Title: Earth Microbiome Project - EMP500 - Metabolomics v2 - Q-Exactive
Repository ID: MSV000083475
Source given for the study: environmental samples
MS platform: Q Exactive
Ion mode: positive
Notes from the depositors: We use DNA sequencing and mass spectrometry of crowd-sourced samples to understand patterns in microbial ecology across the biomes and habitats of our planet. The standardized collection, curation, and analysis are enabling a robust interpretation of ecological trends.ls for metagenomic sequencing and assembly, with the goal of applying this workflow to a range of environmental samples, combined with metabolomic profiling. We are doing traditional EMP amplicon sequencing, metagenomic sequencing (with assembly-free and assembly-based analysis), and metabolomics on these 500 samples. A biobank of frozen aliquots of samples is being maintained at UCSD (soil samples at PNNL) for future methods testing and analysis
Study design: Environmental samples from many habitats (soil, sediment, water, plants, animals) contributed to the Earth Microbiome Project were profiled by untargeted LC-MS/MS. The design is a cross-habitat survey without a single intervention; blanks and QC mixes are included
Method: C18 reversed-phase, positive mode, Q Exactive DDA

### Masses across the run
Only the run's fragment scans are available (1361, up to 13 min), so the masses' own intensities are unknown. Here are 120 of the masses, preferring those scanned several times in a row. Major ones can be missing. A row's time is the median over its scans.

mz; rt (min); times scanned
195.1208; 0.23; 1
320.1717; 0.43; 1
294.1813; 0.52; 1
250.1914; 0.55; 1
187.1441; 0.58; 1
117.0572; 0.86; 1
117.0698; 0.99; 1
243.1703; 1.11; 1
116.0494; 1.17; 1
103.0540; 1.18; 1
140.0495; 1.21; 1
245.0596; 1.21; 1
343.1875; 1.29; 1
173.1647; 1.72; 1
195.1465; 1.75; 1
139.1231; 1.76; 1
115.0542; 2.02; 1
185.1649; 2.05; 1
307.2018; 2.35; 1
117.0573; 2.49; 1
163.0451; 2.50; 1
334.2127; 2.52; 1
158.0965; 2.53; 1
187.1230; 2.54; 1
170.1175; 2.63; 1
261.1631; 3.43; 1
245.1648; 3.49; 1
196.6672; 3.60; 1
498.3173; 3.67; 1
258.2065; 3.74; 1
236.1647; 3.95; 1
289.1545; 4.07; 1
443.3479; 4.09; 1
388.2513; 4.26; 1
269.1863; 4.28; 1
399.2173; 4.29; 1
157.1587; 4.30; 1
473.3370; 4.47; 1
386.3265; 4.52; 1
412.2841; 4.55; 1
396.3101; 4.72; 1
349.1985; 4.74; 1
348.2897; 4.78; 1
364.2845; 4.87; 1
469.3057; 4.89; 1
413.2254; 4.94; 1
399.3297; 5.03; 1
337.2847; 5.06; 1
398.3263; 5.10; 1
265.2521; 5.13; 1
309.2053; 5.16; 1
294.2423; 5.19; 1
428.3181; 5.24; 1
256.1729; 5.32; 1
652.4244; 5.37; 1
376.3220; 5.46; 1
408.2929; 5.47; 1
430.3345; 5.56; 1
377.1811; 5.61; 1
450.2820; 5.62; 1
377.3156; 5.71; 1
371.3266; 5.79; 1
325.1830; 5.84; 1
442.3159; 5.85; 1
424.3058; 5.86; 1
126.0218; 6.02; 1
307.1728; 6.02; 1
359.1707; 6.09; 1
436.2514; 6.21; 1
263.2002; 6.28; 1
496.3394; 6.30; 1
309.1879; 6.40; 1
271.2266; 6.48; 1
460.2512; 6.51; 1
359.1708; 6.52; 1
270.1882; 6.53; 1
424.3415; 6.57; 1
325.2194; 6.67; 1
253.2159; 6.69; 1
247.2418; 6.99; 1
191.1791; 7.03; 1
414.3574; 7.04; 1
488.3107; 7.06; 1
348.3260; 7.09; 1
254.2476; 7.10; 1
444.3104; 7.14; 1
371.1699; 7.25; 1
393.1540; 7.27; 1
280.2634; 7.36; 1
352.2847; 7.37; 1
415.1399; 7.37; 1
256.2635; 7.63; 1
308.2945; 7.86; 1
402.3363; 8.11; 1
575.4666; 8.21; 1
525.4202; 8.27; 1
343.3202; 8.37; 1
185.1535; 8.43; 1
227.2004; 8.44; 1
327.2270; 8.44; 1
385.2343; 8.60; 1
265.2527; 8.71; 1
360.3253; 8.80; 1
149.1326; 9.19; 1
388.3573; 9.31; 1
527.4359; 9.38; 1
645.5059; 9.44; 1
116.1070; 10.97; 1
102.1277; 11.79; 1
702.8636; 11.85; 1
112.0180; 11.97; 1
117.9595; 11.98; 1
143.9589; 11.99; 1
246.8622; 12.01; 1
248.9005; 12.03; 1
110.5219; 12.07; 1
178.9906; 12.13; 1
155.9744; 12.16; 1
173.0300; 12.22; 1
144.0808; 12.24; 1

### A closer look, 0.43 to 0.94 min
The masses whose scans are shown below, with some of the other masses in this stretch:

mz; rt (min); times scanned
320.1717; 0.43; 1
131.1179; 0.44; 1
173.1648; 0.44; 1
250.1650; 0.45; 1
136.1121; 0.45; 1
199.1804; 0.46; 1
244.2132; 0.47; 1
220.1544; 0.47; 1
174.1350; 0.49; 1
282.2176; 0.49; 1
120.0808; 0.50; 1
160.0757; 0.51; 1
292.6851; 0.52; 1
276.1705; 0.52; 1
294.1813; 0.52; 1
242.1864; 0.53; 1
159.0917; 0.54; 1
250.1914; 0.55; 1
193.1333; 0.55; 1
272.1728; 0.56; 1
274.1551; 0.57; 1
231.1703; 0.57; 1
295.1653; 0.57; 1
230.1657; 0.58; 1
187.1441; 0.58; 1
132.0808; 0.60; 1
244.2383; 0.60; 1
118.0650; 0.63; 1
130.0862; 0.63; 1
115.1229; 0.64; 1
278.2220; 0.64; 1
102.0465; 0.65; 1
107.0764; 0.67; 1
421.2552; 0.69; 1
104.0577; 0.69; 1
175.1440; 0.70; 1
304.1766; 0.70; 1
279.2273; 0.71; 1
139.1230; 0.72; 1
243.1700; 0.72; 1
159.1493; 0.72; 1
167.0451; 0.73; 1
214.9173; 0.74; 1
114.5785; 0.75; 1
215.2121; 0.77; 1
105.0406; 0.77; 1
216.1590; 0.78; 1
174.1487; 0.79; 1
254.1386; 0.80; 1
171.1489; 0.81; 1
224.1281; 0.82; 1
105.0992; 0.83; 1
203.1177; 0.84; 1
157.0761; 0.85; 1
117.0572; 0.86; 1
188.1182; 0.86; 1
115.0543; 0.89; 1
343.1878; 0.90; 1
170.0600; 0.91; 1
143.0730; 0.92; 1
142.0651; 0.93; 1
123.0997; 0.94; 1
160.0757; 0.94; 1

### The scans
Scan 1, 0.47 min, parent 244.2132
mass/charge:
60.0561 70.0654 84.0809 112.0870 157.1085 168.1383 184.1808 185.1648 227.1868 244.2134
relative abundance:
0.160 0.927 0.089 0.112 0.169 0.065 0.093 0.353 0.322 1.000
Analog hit: 2-(2-amino-5-carbamimidamidopentanamido)-3-methylpentanoic acid | CCC(C)C(NC(=O)C(N)CCCN=C(N)N)C(=O)O | [M+H]+ | delta -43.9898 | -CO2. So [M+H]+ of C11H25N5O. Treat the relationship as a lead only.
Assigned peaks:
- 70.0654 C4H8N+
- 84.0809 C5H10N+
- 112.0870 C5H10N3+
- 157.1085 C6H13N4O+
- 184.1808 C10H22N3+
- 185.1648 C10H21N2O+
- 227.1868 C11H23N4O+
- 244.2134 precursor

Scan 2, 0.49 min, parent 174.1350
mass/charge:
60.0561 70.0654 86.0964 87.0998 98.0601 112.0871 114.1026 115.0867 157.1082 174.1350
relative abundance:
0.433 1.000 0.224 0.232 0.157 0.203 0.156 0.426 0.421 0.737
Level 3: related to the [M+H]+ ion of Arginine, N=C(N)NCCCC(N)C(=O)O, with +HN -O (-0.9840 Da). That gives C6H15N5O ([M+H]+). Treat the relationship as a lead only.
Assigned peaks:
- 70.0654 C4H8N+
- 112.0871 C5H10N3+
- 114.1026 C5H12N3+
- 115.0867 C5H11N2O+
- 157.1082 C6H13N4O+
- 174.1350 precursor

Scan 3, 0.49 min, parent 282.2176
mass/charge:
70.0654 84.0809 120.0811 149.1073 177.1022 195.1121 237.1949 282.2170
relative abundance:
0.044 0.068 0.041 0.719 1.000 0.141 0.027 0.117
Fragments with one fitting formula: 149.1073 C9H13N2+, 84.0809 C5H10N+. Tentative formulas, best first: C15H28N3O2+, score 0.37.

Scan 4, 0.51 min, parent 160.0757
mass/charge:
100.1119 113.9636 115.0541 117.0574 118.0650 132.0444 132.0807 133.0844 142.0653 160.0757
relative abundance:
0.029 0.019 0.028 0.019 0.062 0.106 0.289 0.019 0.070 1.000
Ion formula C10H10NO+; adduct and structure open.
Assigned peaks:
- 115.0541 C9H7+
- 118.0650 C8H8N+
- 132.0444 C8H6NO+
- 132.0807 C9H10N+
- 142.0653 C10H8N+
- 160.0757 precursor

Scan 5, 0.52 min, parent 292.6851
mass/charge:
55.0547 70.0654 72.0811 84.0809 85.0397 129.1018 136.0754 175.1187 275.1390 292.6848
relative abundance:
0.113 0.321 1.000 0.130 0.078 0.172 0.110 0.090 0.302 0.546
Fragments with one fitting formula: 85.0397 C3H5N2O+, 84.0809 C5H10N+, 72.0811 C4H10N+, 70.0654 C4H8N+, 55.0547 C4H7+.

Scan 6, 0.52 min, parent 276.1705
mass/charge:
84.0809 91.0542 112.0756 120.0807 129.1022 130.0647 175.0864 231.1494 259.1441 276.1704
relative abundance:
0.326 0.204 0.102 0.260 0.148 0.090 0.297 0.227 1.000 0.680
Ion formula C15H22N3O2+; adduct and structure open. Class: Carboxylic acids and derivatives.
Possible structures for C15H21N3O2 [M+H]+ (probability):
- 3-(4-aminobutyl)-6-benzylpiperazine-2,5-dione, NCCCCC1NC(=O)C(Cc2ccccc2)NC1=O (0.41)
- something else (0.59)
Assigned peaks:
- 84.0809 C5H10N+
- 91.0542 C7H7+
- 112.0756 C6H10NO+
- 120.0807 C8H10N+
- 129.1022 C6H13N2O+
- 130.0647 C9H8N+
- 175.0864 C10H11N2O+
- 231.1494 C14H19N2O+
- 259.1441 C15H19N2O2+
- 276.1704 precursor

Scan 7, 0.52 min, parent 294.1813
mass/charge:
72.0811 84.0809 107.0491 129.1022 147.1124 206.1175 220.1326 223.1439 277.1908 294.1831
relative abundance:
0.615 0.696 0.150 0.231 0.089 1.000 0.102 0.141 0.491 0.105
Ion formula C15H24N3O3+; adduct and structure open. Class: Carboxylic acids and derivatives.
Assigned peaks:
- 72.0811 C4H10N+
- 84.0809 C5H10N+
- 107.0491 C7H7O+
- 129.1022 C6H13N2O+
- 147.1124 C6H15N2O2+
- 206.1175 C12H16NO2+
- 220.1326 C13H18NO2+
- 223.1439 C12H19N2O2+
- 294.1831 precursor

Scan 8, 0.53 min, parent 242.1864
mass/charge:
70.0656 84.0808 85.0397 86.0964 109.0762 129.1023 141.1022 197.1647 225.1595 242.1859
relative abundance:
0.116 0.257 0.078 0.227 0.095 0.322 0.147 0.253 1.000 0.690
Likely formula C12H23N3O2 ([M+H]+, ion C12H24N3O2+).
Possible structures for C12H23N3O2 [M+H]+ (probability):
- 3-(4-aminobutyl)-6-(2-methylpropyl)piperazine-2,5-dione, CC(C)CC1NC(=O)C(CCCCN)NC1=O (0.40)
- 3-(4-aminobutyl)-6-[(2S)-butan-2-yl]piperazine-2,5-dione, CCC(C)C1NC(=O)C(CCCCN)NC1=O (in silico) (0.10)
- something else (0.50)
Assigned peaks:
- 70.0656 C4H8N+
- 84.0808 C5H10N+
- 85.0397 C3H5N2O+
- 86.0964 C5H12N+
- 109.0762 C6H9N2+
- 129.1023 C6H13N2O+
- 141.1022 C7H13N2O+
- 197.1647 C11H21N2O+
- 225.1595 C12H21N2O2+
- 242.1859 precursor

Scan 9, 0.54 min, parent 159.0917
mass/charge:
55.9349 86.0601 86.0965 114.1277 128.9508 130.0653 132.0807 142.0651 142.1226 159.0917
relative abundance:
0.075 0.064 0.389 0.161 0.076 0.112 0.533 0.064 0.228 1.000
Best ion formula, uncertain: C10H11N2+.

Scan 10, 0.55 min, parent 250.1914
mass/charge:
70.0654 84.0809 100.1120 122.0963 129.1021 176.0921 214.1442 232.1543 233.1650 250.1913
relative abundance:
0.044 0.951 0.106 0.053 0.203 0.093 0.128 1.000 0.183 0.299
Likely formula C14H23N3O ([M+H]+, ion C14H24N3O+).
Assigned peaks:
- 70.0654 C4H8N+
- 84.0809 C5H10N+
- 100.1120 C6H14N+
- 122.0963 C8H12N+
- 129.1021 C6H13N2O+
- 233.1650 C14H21N2O+
- 250.1913 precursor

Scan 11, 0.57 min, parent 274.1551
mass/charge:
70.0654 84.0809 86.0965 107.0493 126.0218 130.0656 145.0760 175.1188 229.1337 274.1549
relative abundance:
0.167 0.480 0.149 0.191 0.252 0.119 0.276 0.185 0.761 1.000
Formula only (level 4): C15H19N3O2, [M+H]+.
Assigned peaks:
- 70.0654 C4H8N+
- 84.0809 C5H10N+
- 86.0965 C5H12N+
- 107.0493 C7H7O+
- 130.0656 C9H8N+
- 145.0760 C9H9N2+
- 229.1337 C14H17N2O+
- 274.1549 precursor

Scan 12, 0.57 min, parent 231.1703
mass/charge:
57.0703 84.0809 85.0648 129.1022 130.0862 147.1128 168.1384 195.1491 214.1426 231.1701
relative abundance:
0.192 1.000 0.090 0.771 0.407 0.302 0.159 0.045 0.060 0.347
Likely formula C11H22N2O3 ([M+H]+, ion C11H23N2O3+). Class: Carboxylic acids and derivatives.
Possible structures for C11H22N2O3 [M+H]+ (probability):
- 6-amino-2-(3-methylbutanoylamino)hexanoic acid, CC(C)CC(=O)NC(CCCCN)C(=O)O (0.12)
- Lys-C5:0, CCCCC(=O)NC(CCCCN)C(=O)O (in silico) (0.12)
- 2-amino-6-(pentanoylamino)hexanoic acid, CCCCC(=O)NCCCCC(N)C(=O)O (in silico) (0.03)
- something else (0.73)
Assigned peaks:
- 57.0703 C4H9+
- 84.0809 C5H10N+
- 85.0648 C5H9O+
- 129.1022 C6H13N2O+
- 130.0862 C6H12NO2+
- 147.1128 C6H15N2O2+
- 168.1384 C10H18NO+
- 195.1491 C11H19N2O+
- 231.1701 precursor

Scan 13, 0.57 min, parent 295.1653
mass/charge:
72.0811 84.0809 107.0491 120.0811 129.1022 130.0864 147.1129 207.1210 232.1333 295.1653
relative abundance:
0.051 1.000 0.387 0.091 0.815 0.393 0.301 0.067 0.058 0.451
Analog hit: a known compound | NCCCCC(NC(=O)Cc1ccccc1)C(=O)O | [M+H]+ | delta +30.0106 | +CH2O. Likely C15H22N2O4, observed as [M+H]+. The link is tentative.
Assigned peaks:
- 84.0809 C5H10N+
- 129.1022 C6H13N2O+
- 130.0864 C6H12NO2+
- 147.1129 C6H15N2O2+
- 232.1333 C14H18NO2+
- 295.1653 precursor

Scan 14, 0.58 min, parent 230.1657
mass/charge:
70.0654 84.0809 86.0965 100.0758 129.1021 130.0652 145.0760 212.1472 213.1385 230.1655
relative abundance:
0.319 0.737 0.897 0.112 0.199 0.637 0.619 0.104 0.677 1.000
Likely formula C14H19N3 ([M+H]+, ion C14H20N3+).
Assigned peaks:
- 70.0654 C4H8N+
- 84.0809 C5H10N+
- 86.0965 C5H12N+
- 130.0652 C9H8N+
- 145.0760 C9H9N2+
- 213.1385 C14H17N2+
- 230.1655 precursor

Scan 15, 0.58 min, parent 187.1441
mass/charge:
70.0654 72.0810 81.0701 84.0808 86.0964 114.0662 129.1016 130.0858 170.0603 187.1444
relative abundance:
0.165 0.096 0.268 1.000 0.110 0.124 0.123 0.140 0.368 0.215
Likely formula C9H18N2O2 ([M+H]+, ion C9H19N2O2+).
Assigned peaks:
- 70.0654 C4H8N+
- 72.0810 C4H10N+
- 81.0701 C6H9+
- 84.0808 C5H10N+
- 86.0964 C5H12N+
- 129.1016 C6H13N2O+
- 130.0858 C6H12NO2+
- 187.1444 precursor

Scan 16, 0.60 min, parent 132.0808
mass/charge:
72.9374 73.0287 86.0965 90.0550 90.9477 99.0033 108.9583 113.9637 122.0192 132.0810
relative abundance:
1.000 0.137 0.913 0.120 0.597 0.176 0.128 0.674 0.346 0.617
Best ion formula, uncertain: C9H10N+. Much of the strong signal is not assigned to this ion.

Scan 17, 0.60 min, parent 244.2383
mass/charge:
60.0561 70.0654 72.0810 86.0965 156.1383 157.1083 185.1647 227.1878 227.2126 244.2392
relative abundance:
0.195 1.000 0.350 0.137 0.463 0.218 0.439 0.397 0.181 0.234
Likely formula C13H29N3O ([M+H]+, ion C13H30N3O+).
Assigned peaks:
- 70.0654 C4H8N+
- 72.0810 C4H10N+
- 86.0965 C5H12N+
- 156.1383 C9H18NO+
- 185.1647 C10H21N2O+
- 227.2126 C13H27N2O+
- 244.2392 precursor

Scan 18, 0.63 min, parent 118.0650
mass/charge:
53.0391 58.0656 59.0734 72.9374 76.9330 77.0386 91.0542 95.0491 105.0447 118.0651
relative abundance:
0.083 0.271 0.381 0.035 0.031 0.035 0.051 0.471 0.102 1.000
Ion formula C8H8N+; adduct and structure open.

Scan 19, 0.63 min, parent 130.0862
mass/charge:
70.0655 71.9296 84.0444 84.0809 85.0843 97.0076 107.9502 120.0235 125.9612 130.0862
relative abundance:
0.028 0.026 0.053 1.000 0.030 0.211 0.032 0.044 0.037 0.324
Ion formula C6H12NO2+; adduct and structure open. Class: Carboxylic acids and derivatives. May be an in-source fragment.
Assigned peaks:
- 84.0444 C4H6NO+
- 84.0809 C5H10N+
- 130.0862 precursor

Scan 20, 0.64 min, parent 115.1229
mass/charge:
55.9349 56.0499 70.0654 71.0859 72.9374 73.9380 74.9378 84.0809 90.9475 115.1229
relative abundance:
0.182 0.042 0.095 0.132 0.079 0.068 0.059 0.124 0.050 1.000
Likely formula C6H14N2 ([M+H]+, ion C6H15N2+).

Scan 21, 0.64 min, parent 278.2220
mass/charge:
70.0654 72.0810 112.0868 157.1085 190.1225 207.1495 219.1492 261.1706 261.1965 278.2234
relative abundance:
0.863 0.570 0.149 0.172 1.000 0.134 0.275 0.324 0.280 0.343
Likely formula C16H27N3O ([M+H]+, ion C16H28N3O+). A better scan would help confirm this.
Possible structures for C16H27N3O [M+H]+ (probability):
- NCCCCNCCCNC(=O)CCc1ccccc1 (in silico) (0.11)
- CCc1ccc(C(=O)NCCCNCCCCN)cc1 (in silico) (0.04)
- something else (0.85)
Assigned peaks:
- 70.0654 C4H8N+
- 72.0810 C4H10N+
- 112.0868 C5H10N3+
- 190.1225 C12H16NO+
- 207.1495 C12H19N2O+
- 219.1492 C13H19N2O+
- 261.1965 C16H25N2O+
- 278.2234 precursor

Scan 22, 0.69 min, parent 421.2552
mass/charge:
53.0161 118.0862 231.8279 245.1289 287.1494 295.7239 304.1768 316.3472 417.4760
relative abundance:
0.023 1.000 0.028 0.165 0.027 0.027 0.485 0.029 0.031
Fragments with one fitting formula: 118.0862 C5H12NO2+.

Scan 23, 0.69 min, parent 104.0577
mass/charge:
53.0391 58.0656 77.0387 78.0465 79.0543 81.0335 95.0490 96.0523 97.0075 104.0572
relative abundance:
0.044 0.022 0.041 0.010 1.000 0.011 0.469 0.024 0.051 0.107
No confident match or formula.

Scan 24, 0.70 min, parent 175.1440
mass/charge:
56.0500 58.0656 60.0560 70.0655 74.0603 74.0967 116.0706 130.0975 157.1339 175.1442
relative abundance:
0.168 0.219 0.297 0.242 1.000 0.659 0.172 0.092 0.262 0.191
Likely formula C8H18N2O2 ([M+H]+, ion C8H19N2O2+).
Possible structures for C8H18N2O2 [M+H]+ (probability):
- 2-amino-3-hydroxy-N-(2-methylpropyl)butanamide, CC(C)CNC(=O)C(N)C(C)O (0.16)
- CCCCNC(=O)C(N)C(C)O (in silico) (0.08)
- something else (0.76)
Assigned peaks:
- 56.0500 C3H6N+
- 58.0656 C3H8N+
- 70.0655 C4H8N+
- 74.0603 C3H8NO+
- 74.0967 C4H12N+
- 116.0706 C5H10NO2+
- 157.1339 C8H17N2O+
- 175.1442 precursor

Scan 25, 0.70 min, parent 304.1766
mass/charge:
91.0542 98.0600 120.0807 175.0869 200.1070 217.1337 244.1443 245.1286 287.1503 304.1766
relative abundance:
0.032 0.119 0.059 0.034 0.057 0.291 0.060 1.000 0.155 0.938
Ion formula C15H22N5O2+; adduct and structure open. Class: Carboxylic acids and derivatives.
Assigned peaks:
- 98.0600 C5H8NO+
- 120.0807 C8H10N+
- 200.1070 C13H14NO+
- 217.1337 C13H17N2O+
- 244.1443 C14H18N3O+
- 245.1286 C14H17N2O2+
- 287.1503 C15H19N4O2+
- 304.1766 precursor

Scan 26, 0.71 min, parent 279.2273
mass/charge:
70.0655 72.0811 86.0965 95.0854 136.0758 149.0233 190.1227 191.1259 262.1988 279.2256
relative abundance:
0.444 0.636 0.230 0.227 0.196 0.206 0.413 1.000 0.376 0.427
Fragments with one fitting formula: 86.0965 C5H12N+, 72.0811 C4H10N+, 70.0655 C4H8N+.

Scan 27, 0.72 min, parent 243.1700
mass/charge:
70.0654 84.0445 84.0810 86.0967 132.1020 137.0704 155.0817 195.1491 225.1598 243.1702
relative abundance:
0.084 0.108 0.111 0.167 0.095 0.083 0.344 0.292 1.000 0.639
Ion formula C12H23N2O3+; adduct and structure open.
Assigned peaks:
- 70.0654 C4H8N+
- 84.0445 C4H6NO+
- 84.0810 C5H10N+
- 86.0967 C5H12N+
- 132.1020 C6H14NO2+
- 155.0817 C7H11N2O2+
- 195.1491 C11H19N2O+
- 225.1598 C12H21N2O2+
- 243.1702 precursor

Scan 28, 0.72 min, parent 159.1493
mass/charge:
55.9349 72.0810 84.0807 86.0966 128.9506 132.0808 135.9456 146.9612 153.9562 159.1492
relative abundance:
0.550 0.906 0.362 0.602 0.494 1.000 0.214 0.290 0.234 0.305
Ion formula C8H19N2O+; adduct and structure open.

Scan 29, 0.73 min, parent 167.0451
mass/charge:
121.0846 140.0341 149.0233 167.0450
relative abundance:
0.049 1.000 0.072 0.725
Likely formula C7H6N2O3 ([M+H]+, ion C7H7N2O3+).
Assigned peaks:
- 140.0341 C6H6NO3+
- 167.0450 precursor

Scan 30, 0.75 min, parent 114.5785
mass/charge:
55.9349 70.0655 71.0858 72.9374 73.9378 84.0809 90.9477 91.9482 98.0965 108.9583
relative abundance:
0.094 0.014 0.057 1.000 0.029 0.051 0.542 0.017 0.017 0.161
Not annotated.

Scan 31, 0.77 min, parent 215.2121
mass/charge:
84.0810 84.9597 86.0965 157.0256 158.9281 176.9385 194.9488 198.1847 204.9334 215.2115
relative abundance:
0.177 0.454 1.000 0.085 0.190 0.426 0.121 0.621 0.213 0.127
Likely formula C12H26N2O ([M+H]+, ion C12H27N2O+).
Assigned peaks:
- 84.0810 C5H10N+
- 86.0965 C5H12N+
- 198.1847 C12H24NO+
- 215.2115 precursor

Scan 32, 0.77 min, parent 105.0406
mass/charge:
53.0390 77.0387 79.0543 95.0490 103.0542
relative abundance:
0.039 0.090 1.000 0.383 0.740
No annotation.

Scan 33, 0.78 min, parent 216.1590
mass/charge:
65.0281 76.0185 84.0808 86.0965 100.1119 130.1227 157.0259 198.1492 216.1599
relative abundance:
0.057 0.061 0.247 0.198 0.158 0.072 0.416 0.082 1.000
Best ion formula, uncertain: C11H22NO3+.
Assigned peaks:
- 84.0808 C5H10N+
- 86.0965 C5H12N+
- 100.1119 C6H14N+
- 130.1227 C7H16NO+
- 198.1492 C11H20NO2+
- 216.1599 precursor

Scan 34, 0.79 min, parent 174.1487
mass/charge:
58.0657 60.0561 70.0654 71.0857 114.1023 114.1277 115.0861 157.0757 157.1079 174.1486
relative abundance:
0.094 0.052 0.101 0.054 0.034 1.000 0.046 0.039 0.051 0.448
Likely formula C9H19NO2 ([M+H]+, ion C9H20NO2+).
Possible structures for C9H19NO2 [M+H]+ (probability):
- Imagabalin, CCCC(C)CC(N)CC(=O)O (0.13)
- 3-(3-methylbutylamino)butanoic acid, CC(C)CCNC(C)CC(=O)O (0.03)
- something else (0.84)
Assigned peaks:
- 58.0657 C3H8N+
- 70.0654 C4H8N+
- 71.0857 C5H11+
- 114.1277 C7H16N+
- 174.1486 precursor

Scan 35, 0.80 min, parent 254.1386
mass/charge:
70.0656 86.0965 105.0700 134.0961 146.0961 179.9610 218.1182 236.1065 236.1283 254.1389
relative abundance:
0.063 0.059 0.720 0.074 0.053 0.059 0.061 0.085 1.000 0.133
Likely formula C13H19NO4 ([M+H]+, ion C13H20NO4+). Class: Benzene and substituted derivatives.
Assigned peaks:
- 70.0656 C4H8N+
- 86.0965 C5H12N+
- 105.0700 C8H9+
- 134.0961 C9H12N+
- 146.0961 C10H12N+
- 218.1182 C13H16NO2+
- 236.1283 C13H18NO3+
- 254.1389 precursor

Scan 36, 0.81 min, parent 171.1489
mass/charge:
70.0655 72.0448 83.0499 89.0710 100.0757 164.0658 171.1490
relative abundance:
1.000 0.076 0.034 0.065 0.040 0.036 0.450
Likely formula C9H18N2O ([M+H]+, ion C9H19N2O+).
Assigned peaks:
- 70.0655 C4H8N+
- 72.0448 C3H6NO+
- 89.0710 C3H9N2O+
- 171.1490 precursor

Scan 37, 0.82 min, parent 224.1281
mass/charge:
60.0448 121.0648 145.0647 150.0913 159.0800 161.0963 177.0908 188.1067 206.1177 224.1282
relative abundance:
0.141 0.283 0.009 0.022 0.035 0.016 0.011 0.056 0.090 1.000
Ion formula C12H18NO3+; adduct and structure open.
Assigned peaks:
- 60.0448 C2H6NO+
- 121.0648 C8H9O+
- 150.0913 C9H12NO+
- 159.0800 C11H11O+
- 161.0963 C11H13O+
- 188.1067 C12H14NO+
- 206.1177 C12H16NO2+
- 224.1282 precursor

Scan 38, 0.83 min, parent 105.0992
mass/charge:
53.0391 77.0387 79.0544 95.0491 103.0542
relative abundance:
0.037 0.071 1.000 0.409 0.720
Not annotated.

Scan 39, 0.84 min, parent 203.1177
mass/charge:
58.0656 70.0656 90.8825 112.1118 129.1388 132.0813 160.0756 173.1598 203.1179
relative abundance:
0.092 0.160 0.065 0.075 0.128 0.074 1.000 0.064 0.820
Ion formula C12H15N2O+; adduct and structure open.
Possible structures for C12H14N2O [M+H]+ (probability):
- 1-(1-benzofuran-7-yl)piperazine, c1cc(N2CCNCC2)c2occc2c1 (0.15)
- 2-methyl-1,3,4,9-tetrahydropyrido[3,4-b]indol-6-ol, CN1CCc2c([nH]c3ccc(O)cc23)C1 (0.07)
- 2-[(3S)-1-methylpyrrolidin-3-yl]-1,3-benzoxazole, CN1CCC(c2nc3ccccc3o2)C1 (0.04)
- 2-methyl-1,3,4,5-tetrahydropyrido[4,3-b]indol-8-ol, CN1CCc2[nH]c3ccc(O)cc3c2C1 (0.03)
- something else (0.71)
Assigned peaks:
- 58.0656 C3H8N+
- 70.0656 C4H8N+
- 132.0813 C9H10N+
- 160.0756 C10H10NO+
- 203.1179 precursor

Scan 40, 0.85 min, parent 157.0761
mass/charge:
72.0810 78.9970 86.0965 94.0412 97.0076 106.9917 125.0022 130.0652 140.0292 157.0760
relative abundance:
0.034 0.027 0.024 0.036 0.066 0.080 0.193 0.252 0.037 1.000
Best ion formula, uncertain: C10H9N2+.

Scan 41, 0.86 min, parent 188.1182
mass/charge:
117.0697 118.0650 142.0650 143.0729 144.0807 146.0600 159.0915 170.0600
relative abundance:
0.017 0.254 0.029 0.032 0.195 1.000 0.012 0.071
Best ion formula, uncertain: C11H14N3+. Another ion of the same compound would help confirm this. Much of the strong signal is not assigned to this ion.

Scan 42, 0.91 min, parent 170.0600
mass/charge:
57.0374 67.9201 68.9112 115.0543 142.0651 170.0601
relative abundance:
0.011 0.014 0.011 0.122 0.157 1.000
Ion formula C11H8NO+; adduct and structure open.
Assigned peaks:
- 115.0543 C9H7+
- 142.0651 C10H8N+
- 170.0601 precursor

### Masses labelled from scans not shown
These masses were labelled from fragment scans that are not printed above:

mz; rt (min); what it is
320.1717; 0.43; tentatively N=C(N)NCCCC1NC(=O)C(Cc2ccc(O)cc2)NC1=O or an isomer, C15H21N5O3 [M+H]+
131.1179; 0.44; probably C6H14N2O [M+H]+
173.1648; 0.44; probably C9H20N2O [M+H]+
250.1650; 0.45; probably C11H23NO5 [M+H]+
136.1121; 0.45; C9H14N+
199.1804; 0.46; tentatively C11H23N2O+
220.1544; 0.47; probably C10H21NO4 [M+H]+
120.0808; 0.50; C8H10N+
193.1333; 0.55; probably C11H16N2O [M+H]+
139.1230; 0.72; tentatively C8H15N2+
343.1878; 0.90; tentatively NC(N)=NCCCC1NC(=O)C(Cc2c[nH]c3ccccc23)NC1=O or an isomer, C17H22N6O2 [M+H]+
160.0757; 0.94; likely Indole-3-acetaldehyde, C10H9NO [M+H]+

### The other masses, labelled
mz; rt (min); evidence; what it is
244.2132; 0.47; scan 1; probably C11H25N5O [M+H]+
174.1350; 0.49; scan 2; probably C6H15N5O [M+H]+
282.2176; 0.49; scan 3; no label
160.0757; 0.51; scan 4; C10H10NO+
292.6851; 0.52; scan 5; no label
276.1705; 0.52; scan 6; C15H22N3O2+
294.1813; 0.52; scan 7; C15H24N3O3+
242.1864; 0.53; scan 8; probably C12H23N3O2 [M+H]+
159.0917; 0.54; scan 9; tentatively C10H11N2+
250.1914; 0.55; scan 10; probably C14H23N3O [M+H]+
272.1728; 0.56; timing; probably [M+Na]+ of the molecule that gives 250.1914 (C14H23N3O)
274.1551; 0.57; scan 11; probably C15H19N3O2 [M+H]+
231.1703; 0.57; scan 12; probably C11H22N2O3 [M+H]+
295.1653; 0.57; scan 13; probably C15H22N2O4 [M+H]+
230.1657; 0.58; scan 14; probably C14H19N3 [M+H]+
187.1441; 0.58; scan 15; probably C9H18N2O2 [M+H]+
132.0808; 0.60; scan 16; tentatively C9H10N+ (the spectrum may be mixed)
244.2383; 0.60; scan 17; probably C13H29N3O [M+H]+
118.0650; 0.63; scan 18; probably C8H8N+
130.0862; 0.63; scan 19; C6H12NO2+
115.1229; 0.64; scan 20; probably C6H14N2 [M+H]+
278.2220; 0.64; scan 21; probably C16H27N3O [M+H]+
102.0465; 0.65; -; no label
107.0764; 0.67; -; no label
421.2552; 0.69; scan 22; no label
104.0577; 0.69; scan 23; no label
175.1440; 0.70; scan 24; probably C8H18N2O2 [M+H]+
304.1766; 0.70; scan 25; C15H22N5O2+
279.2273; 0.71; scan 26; no label
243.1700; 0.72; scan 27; C12H23N2O3+
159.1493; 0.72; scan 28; probably C8H19N2O+
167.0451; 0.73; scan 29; probably C7H6N2O3 [M+H]+
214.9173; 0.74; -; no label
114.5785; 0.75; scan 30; no label
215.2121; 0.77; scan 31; probably C12H26N2O [M+H]+
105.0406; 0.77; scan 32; no label
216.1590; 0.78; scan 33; tentatively C11H22NO3+
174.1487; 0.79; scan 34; probably C9H19NO2 [M+H]+
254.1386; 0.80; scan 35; probably C13H19NO4 [M+H]+
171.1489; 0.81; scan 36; probably C9H18N2O [M+H]+
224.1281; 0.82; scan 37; C12H18NO3+
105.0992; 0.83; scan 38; no label
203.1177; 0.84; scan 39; C12H15N2O+
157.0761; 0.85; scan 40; tentatively C10H9N2+
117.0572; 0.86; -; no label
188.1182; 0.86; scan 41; tentatively C11H14N3+ (the spectrum may be mixed)
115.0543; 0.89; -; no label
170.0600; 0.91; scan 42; C11H8NO+
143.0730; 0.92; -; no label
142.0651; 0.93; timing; probably [M+H-H2O]+ of the molecule that gives 160.0757 (likely Indole-3-acetaldehyde)
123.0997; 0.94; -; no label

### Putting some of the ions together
- At 0.55 min, 2 masses probably come from one molecule, C14H23N3O: 250.1914 [M+H]+ and 272.1728 [M+Na]+.
- At 0.94 min, 2 masses probably come from one molecule, likely Indole-3-acetaldehyde (C10H9NO): 160.0757 [M+H]+ and 142.0651 [M+H-H2O]+.